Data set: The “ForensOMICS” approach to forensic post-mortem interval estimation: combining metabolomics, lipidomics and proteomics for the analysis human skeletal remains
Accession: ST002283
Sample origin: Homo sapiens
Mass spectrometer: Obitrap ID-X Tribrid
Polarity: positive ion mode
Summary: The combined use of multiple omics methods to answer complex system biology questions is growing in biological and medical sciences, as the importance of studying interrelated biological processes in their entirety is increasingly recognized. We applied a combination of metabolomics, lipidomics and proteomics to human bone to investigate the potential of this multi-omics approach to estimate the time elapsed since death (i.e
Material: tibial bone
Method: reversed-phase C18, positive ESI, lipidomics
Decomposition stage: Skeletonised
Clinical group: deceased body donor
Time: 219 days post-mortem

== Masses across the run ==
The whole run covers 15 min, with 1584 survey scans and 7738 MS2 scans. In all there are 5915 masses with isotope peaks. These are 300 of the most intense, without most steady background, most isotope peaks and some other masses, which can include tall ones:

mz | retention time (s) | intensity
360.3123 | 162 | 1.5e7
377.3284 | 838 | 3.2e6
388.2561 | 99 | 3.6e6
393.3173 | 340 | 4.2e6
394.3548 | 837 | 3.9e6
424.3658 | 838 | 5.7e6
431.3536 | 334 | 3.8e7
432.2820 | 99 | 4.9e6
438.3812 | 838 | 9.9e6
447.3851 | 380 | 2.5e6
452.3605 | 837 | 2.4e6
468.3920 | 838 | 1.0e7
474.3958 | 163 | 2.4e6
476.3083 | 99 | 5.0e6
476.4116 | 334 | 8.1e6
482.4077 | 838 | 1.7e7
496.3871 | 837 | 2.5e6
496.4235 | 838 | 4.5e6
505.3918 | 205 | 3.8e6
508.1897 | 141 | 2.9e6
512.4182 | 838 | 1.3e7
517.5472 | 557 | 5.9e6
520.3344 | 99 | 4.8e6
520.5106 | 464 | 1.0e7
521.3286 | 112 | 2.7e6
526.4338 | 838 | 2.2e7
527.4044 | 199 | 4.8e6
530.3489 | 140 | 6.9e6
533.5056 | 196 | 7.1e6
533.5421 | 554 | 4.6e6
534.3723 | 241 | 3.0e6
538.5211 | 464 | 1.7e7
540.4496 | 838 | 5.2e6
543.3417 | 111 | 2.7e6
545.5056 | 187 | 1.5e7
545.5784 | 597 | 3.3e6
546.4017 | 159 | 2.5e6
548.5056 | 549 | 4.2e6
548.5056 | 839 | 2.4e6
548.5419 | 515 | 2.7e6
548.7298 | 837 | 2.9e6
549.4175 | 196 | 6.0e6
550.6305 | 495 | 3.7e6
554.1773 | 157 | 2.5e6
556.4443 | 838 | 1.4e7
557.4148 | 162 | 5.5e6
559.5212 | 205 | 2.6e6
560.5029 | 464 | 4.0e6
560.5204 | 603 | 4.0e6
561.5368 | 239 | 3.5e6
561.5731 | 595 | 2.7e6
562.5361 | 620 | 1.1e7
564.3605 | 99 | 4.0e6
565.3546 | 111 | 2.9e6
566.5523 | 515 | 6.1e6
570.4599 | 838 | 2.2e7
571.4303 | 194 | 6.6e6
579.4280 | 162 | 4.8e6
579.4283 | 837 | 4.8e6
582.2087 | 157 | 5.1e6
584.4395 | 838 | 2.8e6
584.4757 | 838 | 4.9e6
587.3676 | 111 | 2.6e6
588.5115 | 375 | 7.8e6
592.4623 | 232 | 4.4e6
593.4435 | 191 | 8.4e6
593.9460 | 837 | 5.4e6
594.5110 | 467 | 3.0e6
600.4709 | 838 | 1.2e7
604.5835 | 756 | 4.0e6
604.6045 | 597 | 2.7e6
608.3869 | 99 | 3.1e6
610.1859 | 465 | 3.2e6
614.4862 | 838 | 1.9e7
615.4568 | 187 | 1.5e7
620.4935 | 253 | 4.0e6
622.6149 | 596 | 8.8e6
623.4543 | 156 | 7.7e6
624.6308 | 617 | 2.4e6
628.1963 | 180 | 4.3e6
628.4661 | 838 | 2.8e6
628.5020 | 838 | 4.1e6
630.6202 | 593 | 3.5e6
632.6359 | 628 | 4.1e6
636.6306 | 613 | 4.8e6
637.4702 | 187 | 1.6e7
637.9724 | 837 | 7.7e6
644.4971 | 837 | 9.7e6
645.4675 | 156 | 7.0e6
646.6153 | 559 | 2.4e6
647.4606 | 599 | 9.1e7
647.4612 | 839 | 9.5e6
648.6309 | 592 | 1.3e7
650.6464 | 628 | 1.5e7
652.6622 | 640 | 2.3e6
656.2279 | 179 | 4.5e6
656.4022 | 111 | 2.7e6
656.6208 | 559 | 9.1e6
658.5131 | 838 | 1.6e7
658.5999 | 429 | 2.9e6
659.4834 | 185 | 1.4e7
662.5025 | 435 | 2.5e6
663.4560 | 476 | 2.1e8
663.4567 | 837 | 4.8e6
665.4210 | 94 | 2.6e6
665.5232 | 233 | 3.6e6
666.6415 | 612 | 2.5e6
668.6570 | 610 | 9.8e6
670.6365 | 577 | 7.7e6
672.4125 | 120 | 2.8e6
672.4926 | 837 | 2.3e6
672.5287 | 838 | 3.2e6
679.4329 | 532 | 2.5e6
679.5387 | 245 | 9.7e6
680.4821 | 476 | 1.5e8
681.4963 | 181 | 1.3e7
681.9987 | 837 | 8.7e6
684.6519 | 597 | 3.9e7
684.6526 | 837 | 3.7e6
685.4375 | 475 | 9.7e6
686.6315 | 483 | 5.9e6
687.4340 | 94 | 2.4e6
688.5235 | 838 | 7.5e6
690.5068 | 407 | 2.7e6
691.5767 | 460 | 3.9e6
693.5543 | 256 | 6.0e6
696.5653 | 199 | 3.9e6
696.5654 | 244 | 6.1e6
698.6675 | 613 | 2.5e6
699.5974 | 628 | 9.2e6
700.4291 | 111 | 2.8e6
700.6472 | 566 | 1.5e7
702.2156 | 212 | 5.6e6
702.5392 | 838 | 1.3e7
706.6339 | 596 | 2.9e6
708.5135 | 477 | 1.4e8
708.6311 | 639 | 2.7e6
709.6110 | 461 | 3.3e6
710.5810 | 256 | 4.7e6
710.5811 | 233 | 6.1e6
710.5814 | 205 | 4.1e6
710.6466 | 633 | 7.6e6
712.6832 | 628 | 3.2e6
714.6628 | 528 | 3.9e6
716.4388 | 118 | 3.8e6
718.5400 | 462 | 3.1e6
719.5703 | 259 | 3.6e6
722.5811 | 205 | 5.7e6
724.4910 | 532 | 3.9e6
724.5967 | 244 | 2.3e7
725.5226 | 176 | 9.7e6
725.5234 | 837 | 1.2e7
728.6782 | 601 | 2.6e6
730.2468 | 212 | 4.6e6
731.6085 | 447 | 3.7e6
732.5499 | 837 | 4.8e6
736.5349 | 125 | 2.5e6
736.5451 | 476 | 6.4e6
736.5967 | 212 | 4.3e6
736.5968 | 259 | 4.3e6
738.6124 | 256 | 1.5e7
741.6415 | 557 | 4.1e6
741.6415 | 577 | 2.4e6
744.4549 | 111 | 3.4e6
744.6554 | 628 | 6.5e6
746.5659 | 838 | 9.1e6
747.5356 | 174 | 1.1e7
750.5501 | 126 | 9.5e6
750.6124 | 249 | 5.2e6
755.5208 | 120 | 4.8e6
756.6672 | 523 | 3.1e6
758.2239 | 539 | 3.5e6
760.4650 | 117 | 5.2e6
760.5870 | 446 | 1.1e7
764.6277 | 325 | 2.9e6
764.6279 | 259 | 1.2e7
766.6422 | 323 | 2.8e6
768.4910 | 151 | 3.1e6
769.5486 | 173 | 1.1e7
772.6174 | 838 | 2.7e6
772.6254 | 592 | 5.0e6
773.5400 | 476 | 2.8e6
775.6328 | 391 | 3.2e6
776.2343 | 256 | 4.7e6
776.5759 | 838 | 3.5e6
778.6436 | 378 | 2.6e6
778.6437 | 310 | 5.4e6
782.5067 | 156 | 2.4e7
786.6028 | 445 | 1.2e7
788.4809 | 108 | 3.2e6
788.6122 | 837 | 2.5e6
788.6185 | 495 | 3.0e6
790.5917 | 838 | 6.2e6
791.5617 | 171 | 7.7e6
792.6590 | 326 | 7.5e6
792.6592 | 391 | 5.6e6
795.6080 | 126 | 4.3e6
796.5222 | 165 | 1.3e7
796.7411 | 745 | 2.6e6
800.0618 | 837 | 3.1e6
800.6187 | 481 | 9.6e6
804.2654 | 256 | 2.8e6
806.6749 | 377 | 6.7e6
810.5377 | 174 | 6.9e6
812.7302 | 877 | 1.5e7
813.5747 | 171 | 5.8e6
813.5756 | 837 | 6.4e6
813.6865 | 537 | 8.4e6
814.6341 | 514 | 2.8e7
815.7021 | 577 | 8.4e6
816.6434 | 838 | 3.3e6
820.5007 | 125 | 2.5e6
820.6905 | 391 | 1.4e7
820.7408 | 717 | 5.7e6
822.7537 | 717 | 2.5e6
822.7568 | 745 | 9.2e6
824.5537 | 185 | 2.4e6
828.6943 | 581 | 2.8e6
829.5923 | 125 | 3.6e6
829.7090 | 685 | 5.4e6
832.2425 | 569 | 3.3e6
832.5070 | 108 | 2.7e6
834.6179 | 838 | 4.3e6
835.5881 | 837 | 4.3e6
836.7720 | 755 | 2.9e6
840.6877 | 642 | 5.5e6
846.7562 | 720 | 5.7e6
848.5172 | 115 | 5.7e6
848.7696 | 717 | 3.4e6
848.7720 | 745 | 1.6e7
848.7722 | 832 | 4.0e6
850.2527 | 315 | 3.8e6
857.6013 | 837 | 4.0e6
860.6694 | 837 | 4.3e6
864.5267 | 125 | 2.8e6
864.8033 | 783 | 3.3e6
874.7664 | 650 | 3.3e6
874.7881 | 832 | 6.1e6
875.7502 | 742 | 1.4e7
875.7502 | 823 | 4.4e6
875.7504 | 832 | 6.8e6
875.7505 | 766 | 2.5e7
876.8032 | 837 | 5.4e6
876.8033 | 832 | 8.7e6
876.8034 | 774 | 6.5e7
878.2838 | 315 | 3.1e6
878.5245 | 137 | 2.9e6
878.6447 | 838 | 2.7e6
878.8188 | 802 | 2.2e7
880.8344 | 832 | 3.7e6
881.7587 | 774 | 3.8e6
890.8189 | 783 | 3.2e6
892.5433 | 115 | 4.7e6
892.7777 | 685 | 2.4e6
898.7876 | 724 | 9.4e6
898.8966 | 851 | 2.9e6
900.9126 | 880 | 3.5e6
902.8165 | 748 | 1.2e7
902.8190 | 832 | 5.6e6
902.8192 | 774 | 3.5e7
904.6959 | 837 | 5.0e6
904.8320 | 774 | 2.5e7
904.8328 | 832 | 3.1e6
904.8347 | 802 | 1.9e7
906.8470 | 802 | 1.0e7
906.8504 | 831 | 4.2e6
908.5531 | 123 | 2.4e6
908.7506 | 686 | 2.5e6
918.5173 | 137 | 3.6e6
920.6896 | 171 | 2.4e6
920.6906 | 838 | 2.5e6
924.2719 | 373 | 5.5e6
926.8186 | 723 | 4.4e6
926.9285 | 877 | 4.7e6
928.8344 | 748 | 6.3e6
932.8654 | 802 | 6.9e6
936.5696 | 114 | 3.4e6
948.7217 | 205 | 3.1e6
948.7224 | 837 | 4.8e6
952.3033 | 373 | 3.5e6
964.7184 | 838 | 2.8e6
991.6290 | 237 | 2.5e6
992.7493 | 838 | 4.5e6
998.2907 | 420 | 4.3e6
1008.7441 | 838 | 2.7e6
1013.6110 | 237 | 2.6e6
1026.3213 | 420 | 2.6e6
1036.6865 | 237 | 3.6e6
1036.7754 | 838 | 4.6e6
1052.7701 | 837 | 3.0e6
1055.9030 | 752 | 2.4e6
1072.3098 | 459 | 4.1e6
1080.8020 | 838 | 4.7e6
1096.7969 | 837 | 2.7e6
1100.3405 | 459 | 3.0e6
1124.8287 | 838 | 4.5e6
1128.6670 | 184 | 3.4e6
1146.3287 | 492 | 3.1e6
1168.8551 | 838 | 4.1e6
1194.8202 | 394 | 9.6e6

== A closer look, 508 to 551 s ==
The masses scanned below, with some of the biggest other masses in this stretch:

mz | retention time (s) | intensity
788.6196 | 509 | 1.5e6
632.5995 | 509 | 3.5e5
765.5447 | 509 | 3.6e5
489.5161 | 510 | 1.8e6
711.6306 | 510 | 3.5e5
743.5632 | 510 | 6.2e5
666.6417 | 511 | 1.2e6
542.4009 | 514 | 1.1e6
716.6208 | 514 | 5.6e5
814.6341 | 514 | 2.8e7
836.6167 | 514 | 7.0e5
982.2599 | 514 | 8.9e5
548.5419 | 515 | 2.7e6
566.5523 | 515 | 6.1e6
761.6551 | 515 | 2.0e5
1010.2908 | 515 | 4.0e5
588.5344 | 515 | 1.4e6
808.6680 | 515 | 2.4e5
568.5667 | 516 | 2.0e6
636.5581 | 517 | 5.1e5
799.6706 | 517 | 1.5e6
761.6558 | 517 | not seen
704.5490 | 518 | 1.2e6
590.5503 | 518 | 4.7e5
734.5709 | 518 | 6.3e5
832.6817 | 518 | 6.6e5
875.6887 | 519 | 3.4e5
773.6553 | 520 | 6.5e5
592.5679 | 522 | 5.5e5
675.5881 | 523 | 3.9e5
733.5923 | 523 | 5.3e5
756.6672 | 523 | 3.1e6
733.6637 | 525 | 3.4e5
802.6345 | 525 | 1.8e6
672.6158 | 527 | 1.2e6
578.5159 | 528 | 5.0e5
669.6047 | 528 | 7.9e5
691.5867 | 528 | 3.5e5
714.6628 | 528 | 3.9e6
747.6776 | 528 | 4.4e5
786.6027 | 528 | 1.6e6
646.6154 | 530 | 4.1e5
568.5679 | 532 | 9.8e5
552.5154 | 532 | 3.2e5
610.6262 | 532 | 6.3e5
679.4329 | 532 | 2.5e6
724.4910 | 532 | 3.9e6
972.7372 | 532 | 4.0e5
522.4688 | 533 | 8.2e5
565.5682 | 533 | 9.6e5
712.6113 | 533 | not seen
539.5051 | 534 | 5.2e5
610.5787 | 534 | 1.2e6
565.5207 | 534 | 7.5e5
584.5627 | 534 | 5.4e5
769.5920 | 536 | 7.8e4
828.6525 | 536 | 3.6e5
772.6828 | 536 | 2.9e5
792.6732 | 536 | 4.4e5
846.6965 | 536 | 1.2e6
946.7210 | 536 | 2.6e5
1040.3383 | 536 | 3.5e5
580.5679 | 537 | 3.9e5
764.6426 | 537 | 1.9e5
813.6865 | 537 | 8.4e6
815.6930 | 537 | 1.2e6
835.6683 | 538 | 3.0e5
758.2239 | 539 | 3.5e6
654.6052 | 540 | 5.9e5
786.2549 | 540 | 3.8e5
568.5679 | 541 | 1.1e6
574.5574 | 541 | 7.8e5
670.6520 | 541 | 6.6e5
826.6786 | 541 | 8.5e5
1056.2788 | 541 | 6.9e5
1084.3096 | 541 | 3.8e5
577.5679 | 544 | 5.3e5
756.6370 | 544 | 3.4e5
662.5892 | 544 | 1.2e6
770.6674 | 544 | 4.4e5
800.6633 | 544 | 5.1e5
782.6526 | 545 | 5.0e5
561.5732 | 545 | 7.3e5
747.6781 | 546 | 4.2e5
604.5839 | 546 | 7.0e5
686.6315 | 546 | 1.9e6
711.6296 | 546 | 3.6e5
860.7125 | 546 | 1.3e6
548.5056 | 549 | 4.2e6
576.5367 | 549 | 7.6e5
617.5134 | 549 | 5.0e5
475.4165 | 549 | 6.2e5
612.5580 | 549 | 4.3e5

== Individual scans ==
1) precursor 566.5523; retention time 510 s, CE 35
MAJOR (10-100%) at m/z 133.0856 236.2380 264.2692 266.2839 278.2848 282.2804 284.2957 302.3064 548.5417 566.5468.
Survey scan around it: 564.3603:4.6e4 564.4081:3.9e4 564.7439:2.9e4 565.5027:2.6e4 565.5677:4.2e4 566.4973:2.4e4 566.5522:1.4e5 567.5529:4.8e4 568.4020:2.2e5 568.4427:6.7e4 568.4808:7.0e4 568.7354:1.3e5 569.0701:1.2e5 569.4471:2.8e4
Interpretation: Cer 36:1;O2, C36H71NO3, [M+H]+; ceramide by its class-specific fragments. Only the total of carbons and double bonds is known.
Peaks: 236.2380 C16H30N+ | 264.2692 C18H34N+ | 266.2839 C18H36N+ | 278.2848 C19H36N+ | 282.2804 C18H36NO+ | 284.2957 C18H38NO+ | 302.3064 C18H40NO2+ | 548.5417 C36H70NO2+ loss of H2O | 566.5468 C36H72NO3+ precursor

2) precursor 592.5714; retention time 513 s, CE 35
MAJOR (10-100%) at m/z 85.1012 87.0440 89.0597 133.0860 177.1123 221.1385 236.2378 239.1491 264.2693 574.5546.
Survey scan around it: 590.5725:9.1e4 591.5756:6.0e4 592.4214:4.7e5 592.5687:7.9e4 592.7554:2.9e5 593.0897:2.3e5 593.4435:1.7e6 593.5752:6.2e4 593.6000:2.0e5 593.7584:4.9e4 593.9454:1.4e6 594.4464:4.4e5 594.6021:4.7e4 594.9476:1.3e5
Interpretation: By mass alone: 89.0597 C4H9O2+, 87.0440 C4H7O2+, 85.1012 C6H13+. Possible markers: 89.0597 (polyethylene glycol unit). No confident formula. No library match. The spectrum may be mixed.

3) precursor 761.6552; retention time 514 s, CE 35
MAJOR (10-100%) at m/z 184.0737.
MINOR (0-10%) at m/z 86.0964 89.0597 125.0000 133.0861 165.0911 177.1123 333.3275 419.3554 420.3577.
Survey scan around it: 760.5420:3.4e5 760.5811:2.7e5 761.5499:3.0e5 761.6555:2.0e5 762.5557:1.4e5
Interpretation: C43H90N2O6P+; most likely C43H89N2O6P as [M+H]+. No structure assigned. Estimated probability 0.90. Likely class: Sphingolipids.
Peaks: 86.0964 C5H12N+ | 125.0000 C2H6O4P+ | 184.0737 C5H15NO4P+

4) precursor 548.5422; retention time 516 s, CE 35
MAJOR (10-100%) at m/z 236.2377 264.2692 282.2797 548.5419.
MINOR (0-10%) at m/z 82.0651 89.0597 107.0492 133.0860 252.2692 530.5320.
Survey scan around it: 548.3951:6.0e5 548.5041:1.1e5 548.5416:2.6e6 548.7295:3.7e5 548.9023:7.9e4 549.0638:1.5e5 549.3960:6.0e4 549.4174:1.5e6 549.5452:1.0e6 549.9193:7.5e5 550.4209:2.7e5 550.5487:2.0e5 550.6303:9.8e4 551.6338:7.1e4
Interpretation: Appears at about the same time as scan 1, and the two masses fit one molecule, C36H71NO3, as [M+H]+ there and [M+H-H2O]+ here. So this ion is probably C36H70NO2+.
Peaks: 82.0651 C5H8N+ | 107.0492 C7H7O+ | 236.2377 C16H30N+ | 252.2692 C17H34N+ | 264.2692 C18H34N+ | 282.2797 C18H36NO+ | 530.5320 C36H68NO+ loss of H2O | 548.5419 C36H70NO2+ precursor

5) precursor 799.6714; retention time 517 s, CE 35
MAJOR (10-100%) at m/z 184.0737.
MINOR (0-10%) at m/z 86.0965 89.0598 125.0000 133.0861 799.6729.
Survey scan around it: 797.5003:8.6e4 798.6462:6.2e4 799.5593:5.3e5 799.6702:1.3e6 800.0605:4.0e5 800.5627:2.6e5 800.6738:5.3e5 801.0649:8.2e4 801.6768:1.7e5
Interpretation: Lipid: SM 41:2;O2 (C46H91N2O6P, [M+H]+). Only the total of carbons and double bonds is known.
Peaks: 86.0965 C5H12N+ | 125.0000 C2H6O4P+ | 184.0737 C5H15NO4P+ | 799.6729 C46H92N2O6P+ precursor

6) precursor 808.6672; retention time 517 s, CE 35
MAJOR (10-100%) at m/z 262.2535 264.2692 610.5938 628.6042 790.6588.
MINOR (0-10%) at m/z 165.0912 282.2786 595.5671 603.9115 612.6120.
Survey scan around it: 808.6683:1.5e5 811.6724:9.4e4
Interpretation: [M+H]+ of HexCer 42:3;O2, C48H89NO8 (rule-based lipid annotation). Only the total of carbons and double bonds is known.
Peaks: 165.0912 C10H13O2+ | 262.2535 C18H32N+ | 264.2692 C18H34N+ | 282.2786 C18H36NO+ | 595.5671 C38H75O4+ | 610.5938 C42H76NO+ | 628.6042 C42H78NO2+ | 790.6588 C48H88NO7+ loss of H2O

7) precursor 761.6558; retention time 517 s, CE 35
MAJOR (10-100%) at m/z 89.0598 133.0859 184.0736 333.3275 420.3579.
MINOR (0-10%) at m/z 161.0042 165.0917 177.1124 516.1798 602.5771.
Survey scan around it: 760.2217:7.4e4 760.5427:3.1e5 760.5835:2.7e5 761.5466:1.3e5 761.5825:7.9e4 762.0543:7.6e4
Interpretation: Fragments are those of a sphingomyelin. Mass fits SM 38:0;O2, C43H89N2O6P, as [M+H]+. Sum composition; the individual chains are not resolved.
Peaks: 165.0917 C10H13O2+ | 184.0736 C5H15NO4P+

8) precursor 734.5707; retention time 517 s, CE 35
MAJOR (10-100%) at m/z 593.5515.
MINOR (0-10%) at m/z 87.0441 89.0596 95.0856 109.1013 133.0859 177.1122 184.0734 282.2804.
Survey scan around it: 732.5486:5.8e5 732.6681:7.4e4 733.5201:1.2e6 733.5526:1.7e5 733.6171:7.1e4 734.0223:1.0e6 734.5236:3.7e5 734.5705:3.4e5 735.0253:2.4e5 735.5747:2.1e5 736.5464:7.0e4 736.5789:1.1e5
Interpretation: Ion formula C40H81NO8P+; adduct and structure open. Estimated probability 1.00.
Peaks: 593.5515 C38H73O4+

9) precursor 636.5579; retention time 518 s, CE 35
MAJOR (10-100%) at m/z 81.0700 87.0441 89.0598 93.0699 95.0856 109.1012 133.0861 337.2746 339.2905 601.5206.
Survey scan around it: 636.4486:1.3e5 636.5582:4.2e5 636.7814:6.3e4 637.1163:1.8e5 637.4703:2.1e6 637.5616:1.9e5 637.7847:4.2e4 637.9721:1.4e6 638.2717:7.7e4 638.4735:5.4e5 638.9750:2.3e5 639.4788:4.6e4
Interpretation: Level 3: DG 18:1_18:2 | C39H70O5 | [M+NH4]+.
Peaks: 81.0700 C6H9+ | 87.0441 C4H7O2+ | 93.0699 C7H9+ | 95.0856 C7H11+ | 109.1012 C8H13+ | 337.2746 C21H37O3+ | 339.2905 C21H39O3+ | 601.5206 C39H69O4+ loss of H2O + NH3

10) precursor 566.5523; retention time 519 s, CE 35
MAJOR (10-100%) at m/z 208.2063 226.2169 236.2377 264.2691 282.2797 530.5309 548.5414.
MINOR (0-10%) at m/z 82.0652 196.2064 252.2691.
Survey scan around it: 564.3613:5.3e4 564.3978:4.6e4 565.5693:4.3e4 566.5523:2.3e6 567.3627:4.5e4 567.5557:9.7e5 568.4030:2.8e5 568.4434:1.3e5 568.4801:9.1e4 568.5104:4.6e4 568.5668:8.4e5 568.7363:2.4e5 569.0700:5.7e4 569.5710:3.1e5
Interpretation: Cer 36:1;O2, C36H71NO3, [M+H]+; ceramide by its class-specific fragments. Sum composition; the individual chains are not resolved.
Peaks: 82.0652 C5H8N+ | 196.2064 C13H26N+ | 208.2063 C14H26N+ | 226.2169 C14H28NO+ | 236.2377 C16H30N+ | 252.2691 C17H34N+ | 264.2691 C18H34N+ | 282.2797 C18H36NO+ | 530.5309 C36H68NO+ loss of 2 H2O | 548.5414 C36H70NO2+ loss of H2O

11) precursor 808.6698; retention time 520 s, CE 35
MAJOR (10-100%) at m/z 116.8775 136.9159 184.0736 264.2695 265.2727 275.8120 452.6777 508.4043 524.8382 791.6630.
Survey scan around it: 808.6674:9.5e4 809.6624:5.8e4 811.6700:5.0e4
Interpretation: Fragments are those of a hexosylceramide. Mass fits HexCer 18:1;O2/24:2, C48H89NO8, as [M+H]+.
Peaks: 264.2695 C18H34N+ | 791.6630 C48H89NO7+•

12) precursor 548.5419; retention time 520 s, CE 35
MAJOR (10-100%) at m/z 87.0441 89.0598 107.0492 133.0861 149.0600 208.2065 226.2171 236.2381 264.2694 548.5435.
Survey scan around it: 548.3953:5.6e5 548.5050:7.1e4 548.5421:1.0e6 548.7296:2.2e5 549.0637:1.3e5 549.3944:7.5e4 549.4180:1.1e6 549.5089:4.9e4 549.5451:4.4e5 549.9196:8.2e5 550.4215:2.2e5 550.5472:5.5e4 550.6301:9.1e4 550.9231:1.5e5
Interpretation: Elutes with scan 1, and together they fit one molecule, C36H71NO3, as [M+H]+ there and [M+H-H2O]+ here. The ion is then C36H70NO2+.
Peaks: 87.0441 C4H7O2+ | 107.0492 C7H7O+ | 208.2065 C14H26N+ | 226.2171 C14H28NO+ | 236.2381 C16H30N+ | 264.2694 C18H34N+ | 548.5435 C36H70NO2+ precursor

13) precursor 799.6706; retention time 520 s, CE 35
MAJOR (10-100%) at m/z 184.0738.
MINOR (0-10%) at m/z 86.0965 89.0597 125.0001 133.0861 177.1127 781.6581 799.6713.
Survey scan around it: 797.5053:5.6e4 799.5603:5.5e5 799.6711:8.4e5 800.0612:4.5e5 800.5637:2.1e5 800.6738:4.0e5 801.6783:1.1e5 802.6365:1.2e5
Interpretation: [M+H]+ of SM 41:2;O2, C46H91N2O6P. Estimated probability 0.96.
Peaks: 86.0965 C5H12N+ | 125.0001 C2H6O4P+ | 184.0738 C5H15NO4P+ | 799.6713 C46H92N2O6P+ precursor

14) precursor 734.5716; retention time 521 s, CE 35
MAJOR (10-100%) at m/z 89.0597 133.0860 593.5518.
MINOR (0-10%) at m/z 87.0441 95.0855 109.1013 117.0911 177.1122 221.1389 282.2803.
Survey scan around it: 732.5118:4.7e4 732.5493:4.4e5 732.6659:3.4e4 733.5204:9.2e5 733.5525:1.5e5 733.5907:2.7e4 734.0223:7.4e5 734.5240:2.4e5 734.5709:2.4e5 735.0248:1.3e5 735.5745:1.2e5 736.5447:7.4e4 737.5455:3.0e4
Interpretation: Ion formula C40H81NO8P+; adduct and structure open. Estimated probability 0.99. Likely class: Glycerophospholipids.
Peaks: 95.0855 C7H11+ | 593.5518 C38H73O4+

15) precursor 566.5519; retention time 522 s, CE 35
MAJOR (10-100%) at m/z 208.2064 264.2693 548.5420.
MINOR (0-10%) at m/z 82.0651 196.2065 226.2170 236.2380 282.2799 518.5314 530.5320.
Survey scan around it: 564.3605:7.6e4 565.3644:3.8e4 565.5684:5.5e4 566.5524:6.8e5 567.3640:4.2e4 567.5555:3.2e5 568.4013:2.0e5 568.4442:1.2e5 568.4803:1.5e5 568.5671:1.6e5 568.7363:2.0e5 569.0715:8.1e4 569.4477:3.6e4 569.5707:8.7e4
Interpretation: Cer 36:1;O2, C36H71NO3, [M+H]+; ceramide by its class-specific fragments. Sum composition; the individual chains are not resolved.
Peaks: 82.0651 C5H8N+ | 196.2065 C13H26N+ | 208.2064 C14H26N+ | 226.2170 C14H28NO+ | 236.2380 C16H30N+ | 264.2693 C18H34N+ | 282.2799 C18H36NO+ | 530.5320 C36H68NO+ loss of 2 H2O | 548.5420 C36H70NO2+ loss of H2O

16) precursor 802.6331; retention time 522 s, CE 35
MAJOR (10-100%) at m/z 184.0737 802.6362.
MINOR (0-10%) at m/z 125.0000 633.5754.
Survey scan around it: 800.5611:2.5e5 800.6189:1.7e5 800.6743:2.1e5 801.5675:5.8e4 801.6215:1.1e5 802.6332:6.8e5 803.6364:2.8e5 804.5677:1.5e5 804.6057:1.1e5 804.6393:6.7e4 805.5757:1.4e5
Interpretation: C45H89NO8P+; most likely C45H88NO8P as [M+H]+. No structure assigned. Estimated probability 0.97. Likely class: Glycerophospholipids.
Peaks: 125.0000 C2H6O4P+ | 184.0737 C5H15NO4P+ | 802.6362 C45H89NO8P+ precursor

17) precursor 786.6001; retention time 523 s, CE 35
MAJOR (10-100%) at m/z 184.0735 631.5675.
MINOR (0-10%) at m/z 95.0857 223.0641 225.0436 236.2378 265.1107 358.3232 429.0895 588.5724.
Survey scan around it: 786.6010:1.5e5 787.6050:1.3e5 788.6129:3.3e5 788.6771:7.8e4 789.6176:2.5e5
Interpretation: Ion formula C44H85NO8P+; adduct and structure open. Estimated probability 0.99. Likely class: Glycerophospholipids.
Peaks: 95.0857 C7H11+ | 184.0735 C5H15NO4P+ | 236.2378 C16H30N+ | 588.5724 C39H74NO2+ | 631.5675 C41H75O4+

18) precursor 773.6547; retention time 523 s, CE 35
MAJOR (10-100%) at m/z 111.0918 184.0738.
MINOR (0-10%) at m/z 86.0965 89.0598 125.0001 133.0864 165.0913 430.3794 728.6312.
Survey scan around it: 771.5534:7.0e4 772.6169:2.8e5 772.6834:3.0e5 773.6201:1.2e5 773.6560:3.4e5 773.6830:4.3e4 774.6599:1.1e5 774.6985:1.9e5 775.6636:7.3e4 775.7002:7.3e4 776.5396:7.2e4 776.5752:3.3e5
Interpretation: Lipid: SM 39:1;O2 (C44H89N2O6P, [M+H]+). Sum composition; the individual chains are not resolved.
Peaks: 86.0965 C5H12N+ | 111.0918 C6H11N2+ | 125.0001 C2H6O4P+ | 184.0738 C5H15NO4P+ | 728.6312 C43H87NO5P+ loss of CH3NO

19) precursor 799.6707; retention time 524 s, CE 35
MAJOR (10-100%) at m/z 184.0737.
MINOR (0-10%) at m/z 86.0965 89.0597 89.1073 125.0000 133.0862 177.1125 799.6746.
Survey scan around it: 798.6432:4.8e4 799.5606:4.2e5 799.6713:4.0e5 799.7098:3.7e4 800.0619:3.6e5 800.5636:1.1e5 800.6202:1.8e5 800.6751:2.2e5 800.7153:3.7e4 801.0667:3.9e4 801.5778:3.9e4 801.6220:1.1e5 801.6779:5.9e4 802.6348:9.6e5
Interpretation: [M+H]+ of SM 41:2;O2, C46H91N2O6P. Estimated probability 0.96.
Peaks: 86.0965 C5H12N+ | 125.0000 C2H6O4P+ | 184.0737 C5H15NO4P+ | 799.6746 C46H92N2O6P+ precursor

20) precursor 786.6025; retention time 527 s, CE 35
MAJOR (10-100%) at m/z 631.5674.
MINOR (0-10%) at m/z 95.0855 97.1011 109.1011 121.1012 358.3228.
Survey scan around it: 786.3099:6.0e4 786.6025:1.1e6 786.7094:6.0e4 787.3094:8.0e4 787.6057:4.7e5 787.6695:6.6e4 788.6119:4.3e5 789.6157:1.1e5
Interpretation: Ion formula C44H85NO8P+; adduct and structure open. Estimated probability 0.99. Likely class: Glycerophospholipids.
Peaks: 95.0855 C7H11+ | 631.5674 C41H75O4+

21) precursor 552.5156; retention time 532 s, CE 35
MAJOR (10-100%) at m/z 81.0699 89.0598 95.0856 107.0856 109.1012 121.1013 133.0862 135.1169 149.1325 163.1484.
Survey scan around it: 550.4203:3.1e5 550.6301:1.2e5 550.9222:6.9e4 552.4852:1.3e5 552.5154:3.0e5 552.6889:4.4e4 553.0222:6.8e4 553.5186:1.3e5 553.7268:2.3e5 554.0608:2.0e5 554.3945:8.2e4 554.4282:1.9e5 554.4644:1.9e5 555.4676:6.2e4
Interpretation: By mass alone: 163.1484 C12H19+, 149.1325 C11H17+, 135.1169 C10H15+, 121.1013 C9H13+, 109.1012 C8H13+, 107.0856 C8H11+, 95.0856 C7H11+, 89.0598 C4H9O2+, 81.0699 C6H9+. Possible markers: 89.0598 (polyethylene glycol unit). No confident formula. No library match.

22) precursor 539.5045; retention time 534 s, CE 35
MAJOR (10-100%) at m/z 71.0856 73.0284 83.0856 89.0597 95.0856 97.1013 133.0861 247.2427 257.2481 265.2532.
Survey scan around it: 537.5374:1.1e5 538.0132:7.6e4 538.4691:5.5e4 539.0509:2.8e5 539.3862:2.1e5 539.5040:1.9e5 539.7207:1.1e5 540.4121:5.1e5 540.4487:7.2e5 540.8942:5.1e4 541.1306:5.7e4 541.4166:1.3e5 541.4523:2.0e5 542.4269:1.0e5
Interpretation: Best ion formula, uncertain: C34H67O4+. Estimated probability 0.78. The spectrum may be mixed.
Peaks: 71.0856 C5H11+ | 73.0284 C3H5O2+ | 83.0856 C6H11+ | 95.0856 C7H11+ | 97.1013 C7H13+ | 247.2427 C18H31+ | 257.2481 C16H33O2+ | 265.2532 C18H33O+

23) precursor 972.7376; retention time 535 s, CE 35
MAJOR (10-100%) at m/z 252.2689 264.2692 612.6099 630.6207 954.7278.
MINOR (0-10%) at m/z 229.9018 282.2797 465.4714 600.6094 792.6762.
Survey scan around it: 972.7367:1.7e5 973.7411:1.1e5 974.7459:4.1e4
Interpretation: C54H102NO13+; most likely C54H101NO13 as [M+H]+. No structure assigned. Estimated probability 0.96. Likely class: Sphingolipids.
Peaks: 252.2689 C17H34N+ | 264.2692 C18H34N+ | 282.2797 C18H36NO+ | 612.6099 C42H78NO+ | 630.6207 C42H80NO2+ | 954.7278 C54H100NO12+ loss of H2O

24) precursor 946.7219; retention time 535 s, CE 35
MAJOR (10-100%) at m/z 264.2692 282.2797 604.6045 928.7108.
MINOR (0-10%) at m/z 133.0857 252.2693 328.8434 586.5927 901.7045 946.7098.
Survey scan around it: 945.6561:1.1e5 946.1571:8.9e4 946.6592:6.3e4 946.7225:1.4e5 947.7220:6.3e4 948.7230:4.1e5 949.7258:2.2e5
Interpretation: C52H100NO13+; most likely C52H99NO13 as [M+H]+. No structure assigned. Estimated probability 0.97. Likely class: Sphingolipids.
Peaks: 252.2693 C17H34N+ | 264.2692 C18H34N+ | 282.2797 C18H36NO+ | 586.5927 C40H76NO+ | 604.6045 C40H78NO2+ | 928.7108 C52H98NO12+ loss of H2O | 946.7098 C52H100NO13+ precursor

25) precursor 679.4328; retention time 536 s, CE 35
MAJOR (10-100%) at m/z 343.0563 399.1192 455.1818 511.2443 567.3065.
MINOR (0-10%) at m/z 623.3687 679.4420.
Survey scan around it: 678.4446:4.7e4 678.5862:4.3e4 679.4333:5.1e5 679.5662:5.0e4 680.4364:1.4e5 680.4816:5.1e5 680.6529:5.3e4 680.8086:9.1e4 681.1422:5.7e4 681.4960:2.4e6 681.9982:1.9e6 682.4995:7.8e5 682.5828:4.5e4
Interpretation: Candidate ion formulas, none certain: C40H59N2O7+, score 0.39. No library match.

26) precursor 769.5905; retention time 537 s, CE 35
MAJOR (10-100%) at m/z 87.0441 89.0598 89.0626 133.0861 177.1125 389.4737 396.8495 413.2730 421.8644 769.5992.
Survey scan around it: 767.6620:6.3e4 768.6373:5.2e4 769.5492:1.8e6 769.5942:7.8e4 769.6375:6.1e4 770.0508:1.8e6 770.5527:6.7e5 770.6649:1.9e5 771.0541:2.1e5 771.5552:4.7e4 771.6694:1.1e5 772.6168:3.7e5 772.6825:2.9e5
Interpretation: By mass alone: 89.0598 C4H9O2+, 87.0441 C4H7O2+. Possible markers: 89.0598 (polyethylene glycol unit). No confident formula. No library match. The spectrum may be mixed.

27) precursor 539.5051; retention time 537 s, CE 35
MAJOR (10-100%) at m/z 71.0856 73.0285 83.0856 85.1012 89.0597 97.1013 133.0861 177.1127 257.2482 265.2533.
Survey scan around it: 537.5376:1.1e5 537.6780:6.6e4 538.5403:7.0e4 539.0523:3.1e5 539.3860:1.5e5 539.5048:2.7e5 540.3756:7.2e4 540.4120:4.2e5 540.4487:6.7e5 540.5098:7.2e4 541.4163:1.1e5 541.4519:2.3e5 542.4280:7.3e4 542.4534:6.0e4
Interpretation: Best ion formula, uncertain: C34H67O4+. Estimated probability 0.78. The spectrum may be mixed.
Peaks: 71.0856 C5H11+ | 73.0285 C3H5O2+ | 83.0856 C6H11+ | 85.1012 C6H13+ | 97.1013 C7H13+ | 257.2482 C16H33O2+ | 265.2533 C18H33O+

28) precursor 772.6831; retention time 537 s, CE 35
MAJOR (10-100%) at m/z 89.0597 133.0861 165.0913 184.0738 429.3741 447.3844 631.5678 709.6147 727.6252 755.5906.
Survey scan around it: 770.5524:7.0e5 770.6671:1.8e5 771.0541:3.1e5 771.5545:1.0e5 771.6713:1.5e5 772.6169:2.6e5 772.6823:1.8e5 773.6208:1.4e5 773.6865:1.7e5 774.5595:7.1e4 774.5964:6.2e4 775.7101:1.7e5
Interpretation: Best ion formula, uncertain: C49H90NO5+. Estimated probability 0.50. The spectrum may be mixed.
Peaks: 165.0913 C10H13O2+ | 429.3741 C29H49O2+ | 447.3844 C29H51O3+ | 631.5678 C41H75O4+ | 709.6147 C47H81O4+ | 727.6252 C47H83O5+ loss of C2H7N

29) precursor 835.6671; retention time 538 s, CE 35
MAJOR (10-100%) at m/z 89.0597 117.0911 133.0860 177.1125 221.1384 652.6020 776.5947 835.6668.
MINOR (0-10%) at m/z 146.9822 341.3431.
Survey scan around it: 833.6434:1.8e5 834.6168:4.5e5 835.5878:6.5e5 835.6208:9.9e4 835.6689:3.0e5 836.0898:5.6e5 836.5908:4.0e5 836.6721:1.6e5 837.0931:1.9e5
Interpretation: [M+Na]+ of SM 42:2;O2, C47H93N2O6P. Estimated probability 0.96.
Peaks: 117.0911 C6H13O2+ | 146.9822 C2H5NaO4P+ | 776.5947 C44H84NNaO6P+ loss of C3H9N | 835.6668 C47H93N2NaO6P+ precursor

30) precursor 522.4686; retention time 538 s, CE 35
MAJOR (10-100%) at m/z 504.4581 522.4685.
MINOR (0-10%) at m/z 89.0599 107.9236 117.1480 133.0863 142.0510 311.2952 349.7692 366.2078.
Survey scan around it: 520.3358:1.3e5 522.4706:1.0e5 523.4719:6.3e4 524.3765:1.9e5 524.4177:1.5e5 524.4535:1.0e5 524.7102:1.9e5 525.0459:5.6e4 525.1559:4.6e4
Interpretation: Precursor loses H2O to 504.4581. Candidate ion formulas, none certain: C36H60NO+, score 0.89. If right, neutral C36H59NO, [M+H]+. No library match.

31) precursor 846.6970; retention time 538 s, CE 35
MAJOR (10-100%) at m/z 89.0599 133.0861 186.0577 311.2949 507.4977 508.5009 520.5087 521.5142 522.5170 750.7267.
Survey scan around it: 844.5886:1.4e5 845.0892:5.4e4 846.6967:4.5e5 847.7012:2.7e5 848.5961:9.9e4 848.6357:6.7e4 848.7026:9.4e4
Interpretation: Best ion formula, uncertain: C48H97NO8P+. This scan alone may not settle the call. Estimated probability 0.75.
Peaks: 311.2949 C20H39O2+ | 520.5087 C34H66NO2+

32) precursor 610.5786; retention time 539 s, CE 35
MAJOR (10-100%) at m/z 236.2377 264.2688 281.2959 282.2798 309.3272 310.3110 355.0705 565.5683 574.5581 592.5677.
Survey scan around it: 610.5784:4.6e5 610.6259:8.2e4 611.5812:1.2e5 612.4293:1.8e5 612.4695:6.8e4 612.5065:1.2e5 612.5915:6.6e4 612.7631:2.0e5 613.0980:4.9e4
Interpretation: Probably Cer 38:1;O3, C38H75NO4, as [M+H]+. Estimated probability 0.85.
Peaks: 236.2377 C16H30N+ | 264.2688 C18H34N+ | 282.2798 C18H36NO+ | 310.3110 C20H40NO+ | 574.5581 C38H72NO2+ loss of 2 H2O | 592.5677 C38H74NO3+ loss of H2O

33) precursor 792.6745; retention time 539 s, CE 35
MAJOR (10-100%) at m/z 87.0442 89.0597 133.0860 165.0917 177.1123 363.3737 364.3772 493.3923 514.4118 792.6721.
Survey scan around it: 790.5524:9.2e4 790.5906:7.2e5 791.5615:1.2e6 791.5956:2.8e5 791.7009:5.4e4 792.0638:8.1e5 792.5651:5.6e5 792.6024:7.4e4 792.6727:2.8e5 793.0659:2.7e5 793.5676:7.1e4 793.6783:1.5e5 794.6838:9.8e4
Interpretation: By mass alone: 165.0917 C10H13O2+, 89.0597 C4H9O2+, 87.0442 C4H7O2+. Possible markers: 89.0597 (polyethylene glycol unit). No confident formula. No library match. The spectrum may be mixed.

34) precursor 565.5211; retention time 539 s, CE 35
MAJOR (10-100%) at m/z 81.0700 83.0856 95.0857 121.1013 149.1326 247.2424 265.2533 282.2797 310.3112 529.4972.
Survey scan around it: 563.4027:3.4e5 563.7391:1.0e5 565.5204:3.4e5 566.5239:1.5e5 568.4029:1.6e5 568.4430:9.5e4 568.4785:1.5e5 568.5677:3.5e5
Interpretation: Best ion formula, uncertain: C36H69O4+. Estimated probability 0.79.
Peaks: 81.0700 C6H9+ | 83.0856 C6H11+ | 95.0857 C7H11+ | 121.1013 C9H13+ | 149.1326 C11H17+ | 247.2424 C18H31+ | 265.2533 C18H33O+ | 529.4972 C36H65O2+ loss of 2 H2O

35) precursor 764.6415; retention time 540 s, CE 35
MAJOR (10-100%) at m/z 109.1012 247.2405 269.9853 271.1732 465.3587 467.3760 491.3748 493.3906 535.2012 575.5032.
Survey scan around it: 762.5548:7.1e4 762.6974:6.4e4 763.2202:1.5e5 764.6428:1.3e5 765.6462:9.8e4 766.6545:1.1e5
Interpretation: C46H86NO7+; most likely C46H82O7 as [M+NH4]+. No structure assigned. Estimated probability 0.89. Likely class: Glycerolipids. This scan alone may not settle the call.
Peaks: 109.1012 C8H13+ | 465.3587 C28H49O5+ | 491.3748 C30H51O5+ | 493.3906 C30H53O5+ | 575.5032 C37H67O4+

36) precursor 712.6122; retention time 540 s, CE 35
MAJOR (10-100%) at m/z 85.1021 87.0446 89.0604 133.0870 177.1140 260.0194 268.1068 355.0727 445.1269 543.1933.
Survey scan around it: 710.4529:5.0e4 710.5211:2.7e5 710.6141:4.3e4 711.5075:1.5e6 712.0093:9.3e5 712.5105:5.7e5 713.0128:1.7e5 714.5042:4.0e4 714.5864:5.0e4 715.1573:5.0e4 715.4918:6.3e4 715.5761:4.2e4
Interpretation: Best ion formula, uncertain: C42H82NO7+.
Peaks: 85.1021 C6H13+ | 87.0446 C4H7O2+

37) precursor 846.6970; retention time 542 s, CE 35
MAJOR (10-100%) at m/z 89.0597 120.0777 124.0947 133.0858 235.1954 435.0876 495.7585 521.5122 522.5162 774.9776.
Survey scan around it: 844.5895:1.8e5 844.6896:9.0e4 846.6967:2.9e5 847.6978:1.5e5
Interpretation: Best ion formula, uncertain: C48H97NO8P+. Estimated probability 0.66.

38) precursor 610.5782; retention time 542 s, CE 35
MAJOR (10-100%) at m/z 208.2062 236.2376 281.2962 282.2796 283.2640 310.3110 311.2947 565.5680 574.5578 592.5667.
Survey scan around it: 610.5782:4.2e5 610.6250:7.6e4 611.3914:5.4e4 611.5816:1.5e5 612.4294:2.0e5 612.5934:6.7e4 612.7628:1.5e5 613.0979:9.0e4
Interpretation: Probably Cer 38:1;O3, C38H75NO4, as [M+H]+. Estimated probability 0.85.
Peaks: 208.2062 C14H26N+ | 236.2376 C16H30N+ | 282.2796 C18H36NO+ | 283.2640 C18H35O2+ | 310.3110 C20H40NO+ | 311.2947 C20H39O2+ | 574.5578 C38H72NO2+ loss of 2 H2O | 592.5667 C38H74NO3+ loss of H2O

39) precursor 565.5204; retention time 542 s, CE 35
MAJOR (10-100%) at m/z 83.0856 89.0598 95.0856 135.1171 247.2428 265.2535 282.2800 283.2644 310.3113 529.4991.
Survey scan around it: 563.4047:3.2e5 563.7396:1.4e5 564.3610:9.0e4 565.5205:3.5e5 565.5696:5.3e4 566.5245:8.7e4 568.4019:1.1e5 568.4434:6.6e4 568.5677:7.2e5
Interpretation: Best ion formula, uncertain: C36H69O4+. Estimated probability 0.79. Likely class: Fatty Acyls.
Peaks: 83.0856 C6H11+ | 95.0856 C7H11+ | 135.1171 C10H15+ | 247.2428 C18H31+ | 265.2535 C18H33O+ | 283.2644 C18H35O2+ | 529.4991 C36H65O2+ loss of 2 H2O

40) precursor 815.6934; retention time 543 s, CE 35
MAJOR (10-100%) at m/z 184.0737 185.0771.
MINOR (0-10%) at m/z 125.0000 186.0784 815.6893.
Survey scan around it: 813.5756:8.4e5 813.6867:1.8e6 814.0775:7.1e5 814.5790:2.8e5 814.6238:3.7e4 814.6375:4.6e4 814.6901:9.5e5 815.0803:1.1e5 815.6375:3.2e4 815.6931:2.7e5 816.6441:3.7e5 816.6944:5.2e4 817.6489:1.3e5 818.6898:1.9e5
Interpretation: Probably SM 42:2;O2, C47H93N2O6P, as [M+H]+. The selected precursor is its M+2 isotope peak. Estimated probability 0.86.

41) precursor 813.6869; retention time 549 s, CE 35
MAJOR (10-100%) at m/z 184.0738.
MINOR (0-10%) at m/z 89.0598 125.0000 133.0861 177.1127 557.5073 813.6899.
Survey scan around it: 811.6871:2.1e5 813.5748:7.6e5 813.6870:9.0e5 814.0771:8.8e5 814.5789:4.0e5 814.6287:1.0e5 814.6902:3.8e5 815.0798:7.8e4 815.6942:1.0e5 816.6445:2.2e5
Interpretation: Appears at about the same time as scan 29, and together they fit one molecule, C47H93N2O6P, as [M+Na]+ there and [M+H]+ here. [M+H]+ of SM 42:2;O2, C47H93N2O6P. Estimated probability 0.98.
Peaks: 125.0000 C2H6O4P+ | 184.0738 C5H15NO4P+ | 813.6899 C47H94N2O6P+ precursor

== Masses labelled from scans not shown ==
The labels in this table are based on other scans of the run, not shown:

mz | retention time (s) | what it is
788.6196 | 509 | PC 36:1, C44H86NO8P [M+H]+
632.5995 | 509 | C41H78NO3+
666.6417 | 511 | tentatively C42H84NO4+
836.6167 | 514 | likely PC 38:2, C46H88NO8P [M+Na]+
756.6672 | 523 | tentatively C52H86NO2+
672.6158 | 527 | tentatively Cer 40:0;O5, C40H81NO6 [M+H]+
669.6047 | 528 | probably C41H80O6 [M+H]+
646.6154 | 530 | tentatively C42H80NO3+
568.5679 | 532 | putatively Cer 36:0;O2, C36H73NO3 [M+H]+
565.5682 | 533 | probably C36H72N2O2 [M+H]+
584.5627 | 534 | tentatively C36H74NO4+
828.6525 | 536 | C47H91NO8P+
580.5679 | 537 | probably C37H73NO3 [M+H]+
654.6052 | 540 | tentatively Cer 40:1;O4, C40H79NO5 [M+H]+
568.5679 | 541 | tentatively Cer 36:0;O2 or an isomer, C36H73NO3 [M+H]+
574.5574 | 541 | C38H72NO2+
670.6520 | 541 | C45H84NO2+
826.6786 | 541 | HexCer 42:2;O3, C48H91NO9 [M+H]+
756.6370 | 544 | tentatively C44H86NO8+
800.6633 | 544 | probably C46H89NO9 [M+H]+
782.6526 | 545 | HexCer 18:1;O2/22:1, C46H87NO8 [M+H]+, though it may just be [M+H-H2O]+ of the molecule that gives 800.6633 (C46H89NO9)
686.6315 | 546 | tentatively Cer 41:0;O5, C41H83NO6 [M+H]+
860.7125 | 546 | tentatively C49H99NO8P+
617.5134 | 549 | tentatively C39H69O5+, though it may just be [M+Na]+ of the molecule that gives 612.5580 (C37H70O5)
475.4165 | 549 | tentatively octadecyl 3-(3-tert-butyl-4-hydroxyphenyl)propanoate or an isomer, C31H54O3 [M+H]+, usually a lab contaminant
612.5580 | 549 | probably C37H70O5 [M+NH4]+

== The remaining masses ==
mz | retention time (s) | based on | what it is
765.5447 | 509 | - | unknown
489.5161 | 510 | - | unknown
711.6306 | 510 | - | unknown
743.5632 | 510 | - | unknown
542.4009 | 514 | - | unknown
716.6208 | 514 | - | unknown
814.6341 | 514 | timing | probably [M+H]+ of the molecule that gives 836.6167 (likely PC 38:2)
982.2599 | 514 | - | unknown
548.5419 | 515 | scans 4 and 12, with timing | probably [M+H-H2O]+ of the molecule that gives 566.5523 (Cer 36:1;O2)
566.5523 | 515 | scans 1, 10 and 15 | Cer 36:1;O2, C36H71NO3 [M+H]+
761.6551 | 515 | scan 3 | probably C43H89N2O6P [M+H]+
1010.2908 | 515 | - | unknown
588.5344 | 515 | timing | probably [M+Na]+ of the molecule that gives 566.5523 (Cer 36:1;O2)
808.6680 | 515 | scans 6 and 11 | HexCer 42:3;O2, C48H89NO8 [M+H]+
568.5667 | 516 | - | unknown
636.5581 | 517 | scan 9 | DG 18:1_18:2, C39H70O5 [M+NH4]+
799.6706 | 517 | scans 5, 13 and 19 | SM 41:2;O2, C46H91N2O6P [M+H]+
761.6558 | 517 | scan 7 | SM 38:0;O2, C43H89N2O6P [M+H]+ (not in the survey scan, so doubtful)
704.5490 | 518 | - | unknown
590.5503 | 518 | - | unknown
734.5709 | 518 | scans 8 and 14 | C40H81NO8P+
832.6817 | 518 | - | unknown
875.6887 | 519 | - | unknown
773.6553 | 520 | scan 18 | SM 39:1;O2, C44H89N2O6P [M+H]+
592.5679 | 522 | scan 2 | unknown
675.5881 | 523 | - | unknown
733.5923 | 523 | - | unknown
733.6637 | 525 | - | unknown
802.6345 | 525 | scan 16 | probably C45H88NO8P [M+H]+
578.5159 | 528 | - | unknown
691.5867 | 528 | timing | probably [M+Na]+ of the molecule that gives 669.6047 (C41H80O6)
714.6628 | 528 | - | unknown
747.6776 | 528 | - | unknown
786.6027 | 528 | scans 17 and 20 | C44H85NO8P+
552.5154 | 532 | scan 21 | unknown
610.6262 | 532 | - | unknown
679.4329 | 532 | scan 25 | unknown
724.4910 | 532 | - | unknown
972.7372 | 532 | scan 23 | probably C54H101NO13 [M+H]+
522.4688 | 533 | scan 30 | unknown
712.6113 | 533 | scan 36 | tentatively C42H82NO7+ (not in the survey scan, so doubtful)
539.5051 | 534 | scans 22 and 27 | tentatively C34H67O4+ (the spectrum may be mixed)
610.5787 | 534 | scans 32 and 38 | likely Cer 38:1;O3, C38H75NO4 [M+H]+
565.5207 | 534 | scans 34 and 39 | tentatively C36H69O4+
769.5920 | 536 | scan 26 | unknown
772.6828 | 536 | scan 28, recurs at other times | tentatively C49H90NO5+ (the spectrum may be mixed) (perhaps background, or a peak's tail)
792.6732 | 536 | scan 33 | unknown
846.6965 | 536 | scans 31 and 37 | tentatively C48H97NO8P+
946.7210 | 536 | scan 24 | probably C52H99NO13 [M+H]+
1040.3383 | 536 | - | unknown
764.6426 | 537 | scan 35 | probably C46H82O7 [M+NH4]+
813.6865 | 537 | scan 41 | SM 42:2;O2, C47H93N2O6P [M+H]+
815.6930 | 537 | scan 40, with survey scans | probably an isotope peak of 813.6865
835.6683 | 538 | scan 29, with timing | probably [M+Na]+ of the molecule that gives 813.6865 (SM 42:2;O2)
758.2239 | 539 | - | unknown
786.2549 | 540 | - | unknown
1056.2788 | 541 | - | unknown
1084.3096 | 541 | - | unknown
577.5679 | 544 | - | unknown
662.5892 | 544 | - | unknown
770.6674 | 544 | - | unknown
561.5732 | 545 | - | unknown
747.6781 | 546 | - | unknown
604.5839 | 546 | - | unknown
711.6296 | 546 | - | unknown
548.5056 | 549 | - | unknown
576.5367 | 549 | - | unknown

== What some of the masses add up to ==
- At 514 s, 2 masses probably come from one molecule, likely PC 38:2 (C46H88NO8P): 836.6167 [M+Na]+ and 814.6341 [M+H]+.
- At 515 s, 3 masses probably come from one molecule, Cer 36:1;O2 (C36H71NO3): 566.5523 [M+H]+, 588.5344 [M+Na]+ and 548.5419 [M+H-H2O]+.
- At 528 s, 2 masses probably come from one molecule, C41H80O6: 669.6047 [M+H]+ and 691.5867 [M+Na]+.
- At 537 s, 2 masses probably come from one molecule, SM 42:2;O2 (C47H93N2O6P): 813.6865 [M+H]+ and 835.6683 [M+Na]+.